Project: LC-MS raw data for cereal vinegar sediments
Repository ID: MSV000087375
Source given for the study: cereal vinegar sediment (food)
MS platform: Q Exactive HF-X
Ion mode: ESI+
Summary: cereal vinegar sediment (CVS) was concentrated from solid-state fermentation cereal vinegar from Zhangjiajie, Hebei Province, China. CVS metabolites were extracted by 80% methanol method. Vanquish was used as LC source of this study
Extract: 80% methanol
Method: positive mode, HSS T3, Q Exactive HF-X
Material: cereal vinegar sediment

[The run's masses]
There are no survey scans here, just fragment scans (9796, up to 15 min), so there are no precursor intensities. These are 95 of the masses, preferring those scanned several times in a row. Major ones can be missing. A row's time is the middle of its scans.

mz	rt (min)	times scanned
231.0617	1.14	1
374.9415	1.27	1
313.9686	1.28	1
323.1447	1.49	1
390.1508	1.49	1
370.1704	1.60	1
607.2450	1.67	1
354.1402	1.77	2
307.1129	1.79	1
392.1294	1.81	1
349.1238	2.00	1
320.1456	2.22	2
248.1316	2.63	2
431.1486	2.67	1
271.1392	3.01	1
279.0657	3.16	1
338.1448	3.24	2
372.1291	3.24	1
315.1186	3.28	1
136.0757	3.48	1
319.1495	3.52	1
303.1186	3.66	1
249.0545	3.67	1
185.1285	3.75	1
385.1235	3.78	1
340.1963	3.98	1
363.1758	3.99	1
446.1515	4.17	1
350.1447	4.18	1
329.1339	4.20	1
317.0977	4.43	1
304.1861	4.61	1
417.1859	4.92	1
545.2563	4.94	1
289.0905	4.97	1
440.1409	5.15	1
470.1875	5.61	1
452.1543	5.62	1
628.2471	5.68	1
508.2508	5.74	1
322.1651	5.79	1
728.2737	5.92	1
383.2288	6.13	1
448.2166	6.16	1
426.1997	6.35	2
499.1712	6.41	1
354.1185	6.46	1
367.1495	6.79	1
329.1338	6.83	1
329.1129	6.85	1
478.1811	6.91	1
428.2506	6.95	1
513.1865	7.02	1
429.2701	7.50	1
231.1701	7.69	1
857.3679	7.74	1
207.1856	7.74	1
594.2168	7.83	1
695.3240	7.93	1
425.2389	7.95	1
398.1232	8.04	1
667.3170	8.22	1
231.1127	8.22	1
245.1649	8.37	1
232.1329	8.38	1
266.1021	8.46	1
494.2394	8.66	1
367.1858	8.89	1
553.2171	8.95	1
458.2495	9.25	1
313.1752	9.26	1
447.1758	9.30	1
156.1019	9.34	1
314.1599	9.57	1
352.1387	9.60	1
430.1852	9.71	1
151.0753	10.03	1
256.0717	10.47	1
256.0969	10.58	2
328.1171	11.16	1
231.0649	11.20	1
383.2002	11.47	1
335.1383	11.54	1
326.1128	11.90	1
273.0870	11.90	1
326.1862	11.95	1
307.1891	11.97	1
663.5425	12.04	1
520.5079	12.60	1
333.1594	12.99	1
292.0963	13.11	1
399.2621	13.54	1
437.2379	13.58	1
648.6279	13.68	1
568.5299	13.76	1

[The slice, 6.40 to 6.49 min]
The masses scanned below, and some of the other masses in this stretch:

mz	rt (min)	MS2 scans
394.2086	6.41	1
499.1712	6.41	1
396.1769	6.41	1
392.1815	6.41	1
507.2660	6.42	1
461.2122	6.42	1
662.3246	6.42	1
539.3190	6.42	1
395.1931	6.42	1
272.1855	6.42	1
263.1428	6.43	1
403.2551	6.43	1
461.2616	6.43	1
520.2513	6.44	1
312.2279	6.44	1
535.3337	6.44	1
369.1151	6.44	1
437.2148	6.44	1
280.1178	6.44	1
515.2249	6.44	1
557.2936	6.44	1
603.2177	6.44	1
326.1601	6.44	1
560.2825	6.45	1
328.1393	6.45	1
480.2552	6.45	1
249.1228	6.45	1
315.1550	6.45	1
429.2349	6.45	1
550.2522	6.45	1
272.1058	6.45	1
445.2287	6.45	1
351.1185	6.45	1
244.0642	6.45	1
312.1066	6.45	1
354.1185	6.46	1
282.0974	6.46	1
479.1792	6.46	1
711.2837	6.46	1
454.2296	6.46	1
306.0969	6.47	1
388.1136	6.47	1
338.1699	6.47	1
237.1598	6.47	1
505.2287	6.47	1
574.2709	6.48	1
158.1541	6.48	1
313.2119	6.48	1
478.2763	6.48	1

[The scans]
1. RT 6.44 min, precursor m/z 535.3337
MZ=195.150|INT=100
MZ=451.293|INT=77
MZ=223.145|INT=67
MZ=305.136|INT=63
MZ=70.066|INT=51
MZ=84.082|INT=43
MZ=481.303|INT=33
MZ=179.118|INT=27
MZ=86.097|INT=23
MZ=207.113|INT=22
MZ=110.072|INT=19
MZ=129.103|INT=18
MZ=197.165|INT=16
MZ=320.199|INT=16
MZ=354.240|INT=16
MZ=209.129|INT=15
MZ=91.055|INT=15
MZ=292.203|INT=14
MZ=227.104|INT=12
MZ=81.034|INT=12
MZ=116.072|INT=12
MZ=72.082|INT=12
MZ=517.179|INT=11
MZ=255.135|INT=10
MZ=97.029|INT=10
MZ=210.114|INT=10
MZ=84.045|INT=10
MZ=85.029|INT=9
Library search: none. No confident formula. Mass differences fit 3 H2O to 481.303. Small ions: 129.103 C6H13N2O+, 116.072 C5H10NO2+, 110.072 C5H8N3+, 97.029 C5H5O2+, 91.055 C7H7+, 86.097 C5H12N+, 85.029 C4H5O2+, 84.082 C5H10N+, 84.045 C4H6NO+, 81.034 C5H5O+, 70.066 C4H8N+. Commonly read as 110.072 (histidine immonium), 91.055 (benzyl or tropylium), 86.097 (leucine or isoleucine immonium), though other structures fit.

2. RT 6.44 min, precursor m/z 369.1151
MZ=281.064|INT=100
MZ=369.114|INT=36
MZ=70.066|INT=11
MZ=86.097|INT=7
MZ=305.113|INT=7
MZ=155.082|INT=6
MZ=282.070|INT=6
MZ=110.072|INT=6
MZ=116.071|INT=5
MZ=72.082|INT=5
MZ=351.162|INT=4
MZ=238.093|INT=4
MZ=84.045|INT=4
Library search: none. Ranked ion formulas (unconfirmed): C13H17N6O7+, score 0.32. Small ions: 155.082 C7H11N2O2+, 116.071 C5H10NO2+, 110.072 C5H8N3+, 86.097 C5H12N+, 70.066 C4H8N+.

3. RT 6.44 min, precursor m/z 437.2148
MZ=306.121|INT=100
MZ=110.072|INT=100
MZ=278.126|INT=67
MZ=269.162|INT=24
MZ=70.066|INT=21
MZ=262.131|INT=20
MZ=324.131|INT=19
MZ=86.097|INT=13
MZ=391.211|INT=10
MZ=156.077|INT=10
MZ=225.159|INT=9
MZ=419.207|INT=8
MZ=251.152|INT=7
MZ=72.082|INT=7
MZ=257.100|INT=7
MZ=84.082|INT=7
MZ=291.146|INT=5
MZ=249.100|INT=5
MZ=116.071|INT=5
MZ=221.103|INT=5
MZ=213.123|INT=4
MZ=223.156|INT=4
C19H29N6O6+; most likely C19H28N6O6 as [M+H]+. No structure assigned.
Assigned peaks: 70.066: C4H8N+; 72.082: C4H10N+; 84.082: C5H10N+; 86.097: C5H12N+; 110.072: C5H8N3+; 116.071: C5H10NO2+; 156.077: C6H10N3O2+; 213.123: C10H17N2O3+; 221.103: C9H17O6+; 251.152: C12H19N4O2+; 257.100: C8H13N6O4+; 269.162: C12H21N4O3+; 278.126: C12H16N5O3+; 291.146: C14H19N4O3+; 306.121: C13H16N5O4+; 324.131: C13H18N5O5+; 391.211: C18H27N6O4+ (CH2O2 lost); 419.207: C19H27N6O5+ (H2O lost)

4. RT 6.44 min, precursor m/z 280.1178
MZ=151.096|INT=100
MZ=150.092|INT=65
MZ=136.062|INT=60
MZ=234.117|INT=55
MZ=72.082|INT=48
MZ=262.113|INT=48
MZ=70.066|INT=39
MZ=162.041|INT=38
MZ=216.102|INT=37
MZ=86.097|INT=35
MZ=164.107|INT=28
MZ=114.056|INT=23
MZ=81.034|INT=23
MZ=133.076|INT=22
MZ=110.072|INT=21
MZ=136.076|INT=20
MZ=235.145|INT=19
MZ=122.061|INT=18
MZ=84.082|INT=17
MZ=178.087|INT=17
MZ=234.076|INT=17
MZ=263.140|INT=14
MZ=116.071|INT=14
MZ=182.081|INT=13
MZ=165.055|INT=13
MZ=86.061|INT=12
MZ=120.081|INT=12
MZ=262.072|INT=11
C14H18NO5+; most likely C14H17NO5 as [M+H]+. No structure assigned. Class: Carboxylic acids and derivatives.
Assigned peaks: 70.066: C4H8N+; 72.082: C4H10N+; 81.034: C5H5O+; 84.082: C5H10N+; 86.061: C4H8NO+; 86.097: C5H12N+; 114.056: C5H8NO2+; 116.071: C5H10NO2+; 120.081: C8H10N+; 122.061: C7H8NO+; 136.076: C8H10NO+; 150.092: C9H12NO+; 164.107: C10H14NO+; 165.055: C9H9O3+; 178.087: C10H12NO2+; 216.102: C13H14NO2+ (CH2O2 + H2O lost); 234.076: C12H12NO4+ (C2H6O lost)

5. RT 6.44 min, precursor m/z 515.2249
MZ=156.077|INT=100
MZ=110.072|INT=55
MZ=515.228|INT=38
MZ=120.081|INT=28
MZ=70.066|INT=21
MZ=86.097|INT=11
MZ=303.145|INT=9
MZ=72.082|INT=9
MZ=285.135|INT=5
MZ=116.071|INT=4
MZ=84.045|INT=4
C24H31N6O7+; most likely C24H30N6O7 as [M+H]+. No structure assigned. Class: Polypeptides.
Assigned peaks: 70.066: C4H8N+; 72.082: C4H10N+; 84.045: C4H6NO+; 86.097: C5H12N+; 110.072: C5H8N3+; 116.071: C5H10NO2+; 120.081: C8H10N+; 156.077: C6H10N3O2+; 303.145: C14H23O7+; 515.228: precursor

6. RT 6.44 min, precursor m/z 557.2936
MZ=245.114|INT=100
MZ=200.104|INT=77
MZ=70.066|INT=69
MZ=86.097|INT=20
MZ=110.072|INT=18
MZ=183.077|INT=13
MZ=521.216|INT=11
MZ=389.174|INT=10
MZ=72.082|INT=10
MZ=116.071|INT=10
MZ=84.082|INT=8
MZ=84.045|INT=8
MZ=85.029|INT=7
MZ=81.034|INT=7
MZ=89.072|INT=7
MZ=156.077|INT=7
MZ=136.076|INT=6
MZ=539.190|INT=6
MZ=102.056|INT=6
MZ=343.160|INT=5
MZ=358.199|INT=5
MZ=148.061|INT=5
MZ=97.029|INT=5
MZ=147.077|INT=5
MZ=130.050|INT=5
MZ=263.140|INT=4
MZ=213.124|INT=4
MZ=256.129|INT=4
C24H41N6O9+; most likely C24H40N6O9 as [M+H]+. No structure assigned. Class: Polypeptides.
Assigned peaks: 70.066: C4H8N+; 72.082: C4H10N+; 81.034: C5H5O+; 84.045: C4H6NO+; 84.082: C5H10N+; 85.029: C4H5O2+; 86.097: C5H12N+; 89.072: C3H9N2O+; 97.029: C5H5O2+; 102.056: C4H8NO2+; 110.072: C5H8N3+; 116.071: C5H10NO2+; 130.050: C5H8NO3+; 136.076: C8H10NO+; 147.077: C5H11N2O3+; 148.061: C5H10NO4+; 156.077: C6H10N3O2+; 183.077: C8H11N2O3+; 200.104: C8H14N3O3+; 213.124: C10H17N2O3+; 245.114: C10H17N2O5+; 263.140: C14H19N2O3+; 358.199: C16H28N3O6+

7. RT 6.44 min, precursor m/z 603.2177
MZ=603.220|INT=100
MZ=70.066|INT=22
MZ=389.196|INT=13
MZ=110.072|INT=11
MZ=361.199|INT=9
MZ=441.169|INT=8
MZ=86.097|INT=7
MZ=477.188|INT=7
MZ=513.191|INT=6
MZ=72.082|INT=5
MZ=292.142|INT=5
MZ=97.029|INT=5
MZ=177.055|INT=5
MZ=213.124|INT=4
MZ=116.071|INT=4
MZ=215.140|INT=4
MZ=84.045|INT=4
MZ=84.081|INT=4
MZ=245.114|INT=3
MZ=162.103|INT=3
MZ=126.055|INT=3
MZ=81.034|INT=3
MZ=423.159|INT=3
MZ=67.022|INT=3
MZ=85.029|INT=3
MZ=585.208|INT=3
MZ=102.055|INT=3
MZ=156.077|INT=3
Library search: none. No confident formula. Small ions: 162.103 C9H12N3+, 156.077 C6H10N3O2+, 116.071 C5H10NO2+, 110.072 C5H8N3+, 102.055 C4H8NO2+, 97.029 C5H5O2+, 86.097 C5H12N+, 85.029 C4H5O2+, 84.081 C5H10N+, 84.045 C4H6NO+, 81.034 C5H5O+, 72.082 C4H10N+, 70.066 C4H8N+. Commonly read as 110.072 (histidine immonium), 86.097 (leucine or isoleucine immonium), 84.081 (lysine or pipecolate immonium), though other structures fit.

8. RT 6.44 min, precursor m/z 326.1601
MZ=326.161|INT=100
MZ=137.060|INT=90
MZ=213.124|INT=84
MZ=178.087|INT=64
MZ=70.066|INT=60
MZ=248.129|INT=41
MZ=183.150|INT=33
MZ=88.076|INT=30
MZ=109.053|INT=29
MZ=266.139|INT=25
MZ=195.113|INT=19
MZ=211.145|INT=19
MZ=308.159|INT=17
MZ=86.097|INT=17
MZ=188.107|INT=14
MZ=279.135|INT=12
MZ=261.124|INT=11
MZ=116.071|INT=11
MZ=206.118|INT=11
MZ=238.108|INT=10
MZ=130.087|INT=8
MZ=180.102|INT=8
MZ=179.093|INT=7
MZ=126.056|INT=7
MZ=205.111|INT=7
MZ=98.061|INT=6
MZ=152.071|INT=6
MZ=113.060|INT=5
Tentative composition C16H24NO6+.
Assigned peaks: 70.066: C4H8N+; 86.097: C5H12N+; 88.076: C4H10NO+; 98.061: C5H8NO+; 109.053: C6H7NO+•; 113.060: C6H9O2+; 116.071: C5H10NO2+; 126.056: C6H8NO2+; 130.087: C6H12NO2+; 137.060: C8H9O2+; 152.071: C8H10NO2+; 178.087: C10H12NO2+; 180.102: C10H14NO2+; 188.107: C12H14NO+; 206.118: C12H16NO2+; 238.108: C12H16NO4+ (C4H8O2 lost); 248.129: C14H18NO3+ (C2H6O3 lost); 266.139: C14H20NO4+ (C2H4O2 lost); 326.161: precursor

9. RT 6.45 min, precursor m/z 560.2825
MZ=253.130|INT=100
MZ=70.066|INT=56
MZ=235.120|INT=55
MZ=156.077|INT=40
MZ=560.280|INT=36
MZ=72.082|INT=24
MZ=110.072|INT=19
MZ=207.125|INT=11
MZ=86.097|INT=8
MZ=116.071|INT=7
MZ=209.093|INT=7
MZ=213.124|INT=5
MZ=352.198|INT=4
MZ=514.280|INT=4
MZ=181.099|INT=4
C26H38N7O7+; most likely C26H37N7O7 as [M+H]+. No structure assigned. Class: Polypeptides.
Assigned peaks: 70.066: C4H8N+; 72.082: C4H10N+; 86.097: C5H12N+; 110.072: C5H8N3+; 116.071: C5H10NO2+; 156.077: C6H10N3O2+; 181.099: C9H13N2O2+; 207.125: C10H15N4O+; 209.093: C10H13N2O3+; 213.124: C10H17N2O3+; 235.120: C11H15N4O2+; 352.198: C16H26N5O4+; 514.280: C25H36N7O5+ (CH2O2 lost); 560.280: precursor

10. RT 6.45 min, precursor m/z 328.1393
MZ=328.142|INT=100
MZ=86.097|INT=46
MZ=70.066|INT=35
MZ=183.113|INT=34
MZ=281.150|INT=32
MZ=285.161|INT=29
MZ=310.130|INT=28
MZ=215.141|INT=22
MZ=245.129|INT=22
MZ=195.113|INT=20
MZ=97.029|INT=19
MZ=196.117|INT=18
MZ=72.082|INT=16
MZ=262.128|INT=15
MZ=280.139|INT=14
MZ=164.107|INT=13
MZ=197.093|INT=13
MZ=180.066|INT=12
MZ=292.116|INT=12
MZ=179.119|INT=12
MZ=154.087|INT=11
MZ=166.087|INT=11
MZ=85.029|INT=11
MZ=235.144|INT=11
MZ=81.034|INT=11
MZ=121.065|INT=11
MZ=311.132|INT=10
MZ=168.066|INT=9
Tentative composition C15H22NO7+. Another ion of the same compound would help confirm this.
Assigned peaks: 70.066: C4H8N+; 72.082: C4H10N+; 81.034: C5H5O+; 85.029: C4H5O2+; 86.097: C5H12N+; 97.029: C5H5O2+; 121.065: C8H9O+; 154.087: C8H12NO2+; 164.107: C10H14NO+; 166.087: C9H12NO2+; 168.066: C8H10NO3+; 180.066: C9H10NO3+; 310.130: C15H20NO6+ (H2O lost); 328.142: precursor

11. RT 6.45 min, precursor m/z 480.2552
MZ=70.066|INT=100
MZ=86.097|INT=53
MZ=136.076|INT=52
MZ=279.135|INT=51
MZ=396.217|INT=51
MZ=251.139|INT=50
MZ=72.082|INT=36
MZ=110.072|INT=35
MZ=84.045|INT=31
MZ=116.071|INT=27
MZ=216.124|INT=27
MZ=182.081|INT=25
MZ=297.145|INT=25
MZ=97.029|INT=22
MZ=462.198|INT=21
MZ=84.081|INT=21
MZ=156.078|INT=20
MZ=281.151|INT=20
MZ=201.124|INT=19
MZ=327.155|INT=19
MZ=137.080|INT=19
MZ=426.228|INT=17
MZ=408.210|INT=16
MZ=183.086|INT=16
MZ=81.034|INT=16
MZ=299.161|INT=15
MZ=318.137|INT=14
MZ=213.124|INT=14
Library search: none. No confident formula. Small ions: 156.078 C6H10N3O2+, 136.076 C8H10NO+, 116.071 C5H10NO2+, 110.072 C5H8N3+, 97.029 C5H5O2+, 86.097 C5H12N+, 84.081 C5H10N+, 84.045 C4H6NO+, 81.034 C5H5O+, 72.082 C4H10N+, 70.066 C4H8N+. Commonly read as 136.076 (tyrosine immonium), 110.072 (histidine immonium), 86.097 (leucine or isoleucine immonium), though other structures fit.

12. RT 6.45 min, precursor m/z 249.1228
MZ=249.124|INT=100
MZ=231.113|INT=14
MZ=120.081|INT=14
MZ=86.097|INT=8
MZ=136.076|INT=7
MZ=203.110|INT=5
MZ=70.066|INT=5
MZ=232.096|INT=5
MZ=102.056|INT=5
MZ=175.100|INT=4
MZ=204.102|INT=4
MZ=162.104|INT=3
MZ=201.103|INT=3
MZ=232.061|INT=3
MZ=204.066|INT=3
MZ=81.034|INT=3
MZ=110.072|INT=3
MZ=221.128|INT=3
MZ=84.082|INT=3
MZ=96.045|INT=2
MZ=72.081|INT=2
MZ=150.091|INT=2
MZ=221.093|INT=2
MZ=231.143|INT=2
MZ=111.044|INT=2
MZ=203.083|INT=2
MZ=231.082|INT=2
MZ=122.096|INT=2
Tentative composition C13H17N2O3+.
Assigned peaks: 70.066: C4H8N+; 72.081: C4H10N+; 81.034: C5H5O+; 84.082: C5H10N+; 86.097: C5H12N+; 96.045: C5H6NO+; 102.056: C4H8NO2+; 111.044: C6H7O2+; 120.081: C8H10N+; 122.096: C8H12N+; 136.076: C8H10NO+; 150.091: C9H12NO+ (C4H5NO2 lost); 162.104: C11H14O+•; 175.100: C11H13NO+•; 201.103: C12H13N2O+ (CH4O2 lost); 203.083: C11H11N2O2+ (C2H6O lost); 204.066: C11H10NO3+ (C2H7N lost); 204.102: C12H14NO2+ (CH3NO lost); 221.093: C11H13N2O3+ (C2H4 lost); 231.113: C13H15N2O2+ (H2O lost); 249.124: precursor

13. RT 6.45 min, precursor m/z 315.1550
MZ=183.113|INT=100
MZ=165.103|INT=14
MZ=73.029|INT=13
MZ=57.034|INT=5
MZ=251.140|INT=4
C14H23N2O6+; most likely C14H22N2O6 as [M+H]+. No structure assigned.
Assigned peaks: 57.034: C3H5O+; 73.029: C3H5O2+; 165.103: C9H13N2O+; 183.113: C9H15N2O2+; 251.140: C13H19N2O3+ (CH2O2 + H2O lost)

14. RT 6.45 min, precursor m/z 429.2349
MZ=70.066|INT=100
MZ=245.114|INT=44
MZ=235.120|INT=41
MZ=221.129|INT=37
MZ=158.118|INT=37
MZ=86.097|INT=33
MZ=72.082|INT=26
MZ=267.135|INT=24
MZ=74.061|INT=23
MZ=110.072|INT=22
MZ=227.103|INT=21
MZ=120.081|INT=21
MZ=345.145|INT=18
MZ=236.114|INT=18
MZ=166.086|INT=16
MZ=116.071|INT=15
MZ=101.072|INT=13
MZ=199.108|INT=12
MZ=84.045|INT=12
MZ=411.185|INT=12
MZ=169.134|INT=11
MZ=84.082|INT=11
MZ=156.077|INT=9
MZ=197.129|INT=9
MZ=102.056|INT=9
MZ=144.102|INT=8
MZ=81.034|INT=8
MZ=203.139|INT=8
Tentative composition C19H33N4O7+. Another ion of the same compound would help confirm this.
Assigned peaks: 70.066: C4H8N+; 72.082: C4H10N+; 74.061: C3H8NO+; 81.034: C5H5O+; 84.045: C4H6NO+; 84.082: C5H10N+; 86.097: C5H12N+; 101.072: C4H9N2O+; 102.056: C4H8NO2+; 110.072: C5H8N3+; 116.071: C5H10NO2+; 120.081: C8H10N+; 144.102: C7H14NO2+; 156.077: C6H10N3O2+; 158.118: C8H16NO2+; 166.086: C9H12NO2+; 169.134: C9H17N2O+; 197.129: C10H17N2O2+; 199.108: C9H15N2O3+; 203.139: C9H19N2O3+; 221.129: C12H17N2O2+; 227.103: C10H15N2O4+; 235.120: C11H15N4O2+; 236.114: C9H18NO6+; 245.114: C10H17N2O5+; 267.135: C13H19N2O4+

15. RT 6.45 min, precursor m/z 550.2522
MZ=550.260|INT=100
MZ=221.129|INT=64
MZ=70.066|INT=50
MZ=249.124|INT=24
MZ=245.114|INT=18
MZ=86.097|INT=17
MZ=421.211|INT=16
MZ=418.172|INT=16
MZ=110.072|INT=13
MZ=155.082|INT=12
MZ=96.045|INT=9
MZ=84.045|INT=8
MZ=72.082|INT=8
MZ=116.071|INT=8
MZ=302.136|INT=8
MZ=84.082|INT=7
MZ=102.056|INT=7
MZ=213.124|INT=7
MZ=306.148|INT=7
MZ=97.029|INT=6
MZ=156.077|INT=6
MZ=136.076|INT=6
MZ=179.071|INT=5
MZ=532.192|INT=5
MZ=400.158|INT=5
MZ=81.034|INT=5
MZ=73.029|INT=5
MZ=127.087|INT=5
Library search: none. Ranked ion formulas (unconfirmed): C28H37N3NaO7+, score 0.13. Mass differences fit C5H7NO3 to 421.211. Small ions: 156.077 C6H10N3O2+, 155.082 C7H11N2O2+, 136.076 C8H10NO+, 127.087 C6H11N2O+, 116.071 C5H10NO2+, 110.072 C5H8N3+, 102.056 C4H8NO2+, 97.029 C5H5O2+, 96.045 C5H6NO+, 86.097 C5H12N+, 84.082 C5H10N+, 84.045 C4H6NO+, 81.034 C5H5O+, 73.029 C3H5O2+, 72.082 C4H10N+, 70.066 C4H8N+. Commonly read as 110.072 (histidine immonium), 86.097 (leucine or isoleucine immonium), 70.066 (proline immonium), though other structures fit.

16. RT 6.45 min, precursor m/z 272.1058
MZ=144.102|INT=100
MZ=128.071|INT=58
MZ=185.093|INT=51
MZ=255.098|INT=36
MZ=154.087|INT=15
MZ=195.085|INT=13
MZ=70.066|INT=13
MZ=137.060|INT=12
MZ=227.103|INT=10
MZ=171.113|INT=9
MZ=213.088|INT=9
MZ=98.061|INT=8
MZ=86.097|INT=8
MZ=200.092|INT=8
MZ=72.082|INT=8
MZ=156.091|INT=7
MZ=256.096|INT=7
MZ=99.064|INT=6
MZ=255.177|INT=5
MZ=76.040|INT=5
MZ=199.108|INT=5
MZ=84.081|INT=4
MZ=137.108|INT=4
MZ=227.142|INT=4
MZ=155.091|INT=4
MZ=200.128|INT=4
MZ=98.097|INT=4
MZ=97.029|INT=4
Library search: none. Ranked ion formulas (unconfirmed): C11H18N3O3S+, score 0.26. Small ions: 154.087 C8H12NO2+, 144.102 C7H14NO2+, 128.071 C6H10NO2+, 98.061 C5H8NO+, 86.097 C5H12N+, 72.082 C4H10N+, 70.066 C4H8N+.

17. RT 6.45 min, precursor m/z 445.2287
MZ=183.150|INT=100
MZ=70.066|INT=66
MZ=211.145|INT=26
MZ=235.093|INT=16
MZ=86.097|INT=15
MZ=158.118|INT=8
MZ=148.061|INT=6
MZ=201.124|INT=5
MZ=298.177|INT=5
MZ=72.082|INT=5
C19H33N4O8+; most likely C19H32N4O8 as [M+H]+. No structure assigned. Class: Polypeptides.
Assigned peaks: 70.066: C4H8N+; 72.082: C4H10N+; 86.097: C5H12N+; 148.061: C5H10NO4+; 158.118: C8H16NO2+; 183.150: C10H19N2O+; 201.124: C9H17N2O3+; 211.145: C11H19N2O2+; 235.093: C8H15N2O6+; 298.177: C14H24N3O4+

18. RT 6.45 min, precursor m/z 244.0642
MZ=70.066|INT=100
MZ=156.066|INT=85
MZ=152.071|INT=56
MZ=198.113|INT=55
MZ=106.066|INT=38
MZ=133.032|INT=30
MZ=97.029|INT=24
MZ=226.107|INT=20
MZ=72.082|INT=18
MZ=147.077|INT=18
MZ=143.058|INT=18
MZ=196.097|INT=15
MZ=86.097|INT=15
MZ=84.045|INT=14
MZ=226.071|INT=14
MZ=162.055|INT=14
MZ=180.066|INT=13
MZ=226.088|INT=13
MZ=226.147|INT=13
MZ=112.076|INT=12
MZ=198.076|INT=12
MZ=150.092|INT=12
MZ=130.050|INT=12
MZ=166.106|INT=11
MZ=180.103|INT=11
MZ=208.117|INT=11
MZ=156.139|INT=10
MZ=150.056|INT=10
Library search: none. Ranked ion formulas (unconfirmed): C10H14NO4S+, score 0.32. Small ions: 156.066 C7H10NO3+, 152.071 C8H10NO2+, 150.092 C9H12NO+, 130.050 C5H8NO3+, 112.076 C6H10NO+, 106.066 C7H8N+, 97.029 C5H5O2+, 86.097 C5H12N+, 84.045 C4H6NO+, 72.082 C4H10N+, 70.066 C4H8N+. Commonly read as 70.066 (proline immonium), though other structures fit.

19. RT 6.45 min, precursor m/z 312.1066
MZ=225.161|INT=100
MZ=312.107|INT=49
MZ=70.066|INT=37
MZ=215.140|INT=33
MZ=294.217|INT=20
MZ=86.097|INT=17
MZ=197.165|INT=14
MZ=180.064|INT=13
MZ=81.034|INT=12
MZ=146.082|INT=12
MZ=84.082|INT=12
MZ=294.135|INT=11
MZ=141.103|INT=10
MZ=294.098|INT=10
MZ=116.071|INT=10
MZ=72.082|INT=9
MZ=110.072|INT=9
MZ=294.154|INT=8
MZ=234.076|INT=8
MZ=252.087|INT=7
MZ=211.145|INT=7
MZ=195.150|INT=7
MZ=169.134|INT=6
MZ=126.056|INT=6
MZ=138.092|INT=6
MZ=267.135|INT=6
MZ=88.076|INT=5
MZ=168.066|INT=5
Tentative composition C12H19NNaO7+. Another ion of the same compound would help confirm this.

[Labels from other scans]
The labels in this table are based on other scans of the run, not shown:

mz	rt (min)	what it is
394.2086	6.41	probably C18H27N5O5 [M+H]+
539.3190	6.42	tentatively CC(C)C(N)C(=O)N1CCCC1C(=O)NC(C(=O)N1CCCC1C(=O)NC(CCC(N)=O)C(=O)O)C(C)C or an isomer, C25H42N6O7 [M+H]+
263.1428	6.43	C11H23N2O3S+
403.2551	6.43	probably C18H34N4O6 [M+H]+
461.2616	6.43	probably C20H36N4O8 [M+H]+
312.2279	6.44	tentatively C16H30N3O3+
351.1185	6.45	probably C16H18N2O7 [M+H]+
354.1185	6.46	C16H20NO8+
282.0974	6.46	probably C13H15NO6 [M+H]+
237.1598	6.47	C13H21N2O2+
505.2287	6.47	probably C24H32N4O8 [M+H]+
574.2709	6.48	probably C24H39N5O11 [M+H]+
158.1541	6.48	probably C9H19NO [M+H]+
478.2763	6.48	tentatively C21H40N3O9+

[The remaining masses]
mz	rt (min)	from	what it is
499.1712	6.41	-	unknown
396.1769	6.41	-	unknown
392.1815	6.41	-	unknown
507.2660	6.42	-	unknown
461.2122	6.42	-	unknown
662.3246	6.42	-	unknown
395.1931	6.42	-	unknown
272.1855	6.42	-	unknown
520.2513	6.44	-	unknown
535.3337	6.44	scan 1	unknown
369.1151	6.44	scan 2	unknown
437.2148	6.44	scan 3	probably C19H28N6O6 [M+H]+
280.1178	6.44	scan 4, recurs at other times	probably C14H17NO5 [M+H]+ (perhaps background, or a peak's tail)
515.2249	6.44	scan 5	probably C24H30N6O7 [M+H]+
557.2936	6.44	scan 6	probably C24H40N6O9 [M+H]+
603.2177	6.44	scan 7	unknown
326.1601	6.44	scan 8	tentatively C16H24NO6+
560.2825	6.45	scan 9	probably C26H37N7O7 [M+H]+
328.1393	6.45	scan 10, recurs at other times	tentatively C15H22NO7+ (perhaps background, or a peak's tail)
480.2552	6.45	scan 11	unknown
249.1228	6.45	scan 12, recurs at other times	tentatively C13H17N2O3+ (perhaps background, or a peak's tail)
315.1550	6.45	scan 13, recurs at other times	probably C14H22N2O6 [M+H]+ (perhaps background, or a peak's tail)
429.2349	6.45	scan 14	tentatively C19H33N4O7+
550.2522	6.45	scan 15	unknown
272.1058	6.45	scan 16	unknown
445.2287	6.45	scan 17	probably C19H32N4O8 [M+H]+
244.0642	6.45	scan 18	unknown
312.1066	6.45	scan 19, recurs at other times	tentatively C12H19NNaO7+ (perhaps background, or a peak's tail)
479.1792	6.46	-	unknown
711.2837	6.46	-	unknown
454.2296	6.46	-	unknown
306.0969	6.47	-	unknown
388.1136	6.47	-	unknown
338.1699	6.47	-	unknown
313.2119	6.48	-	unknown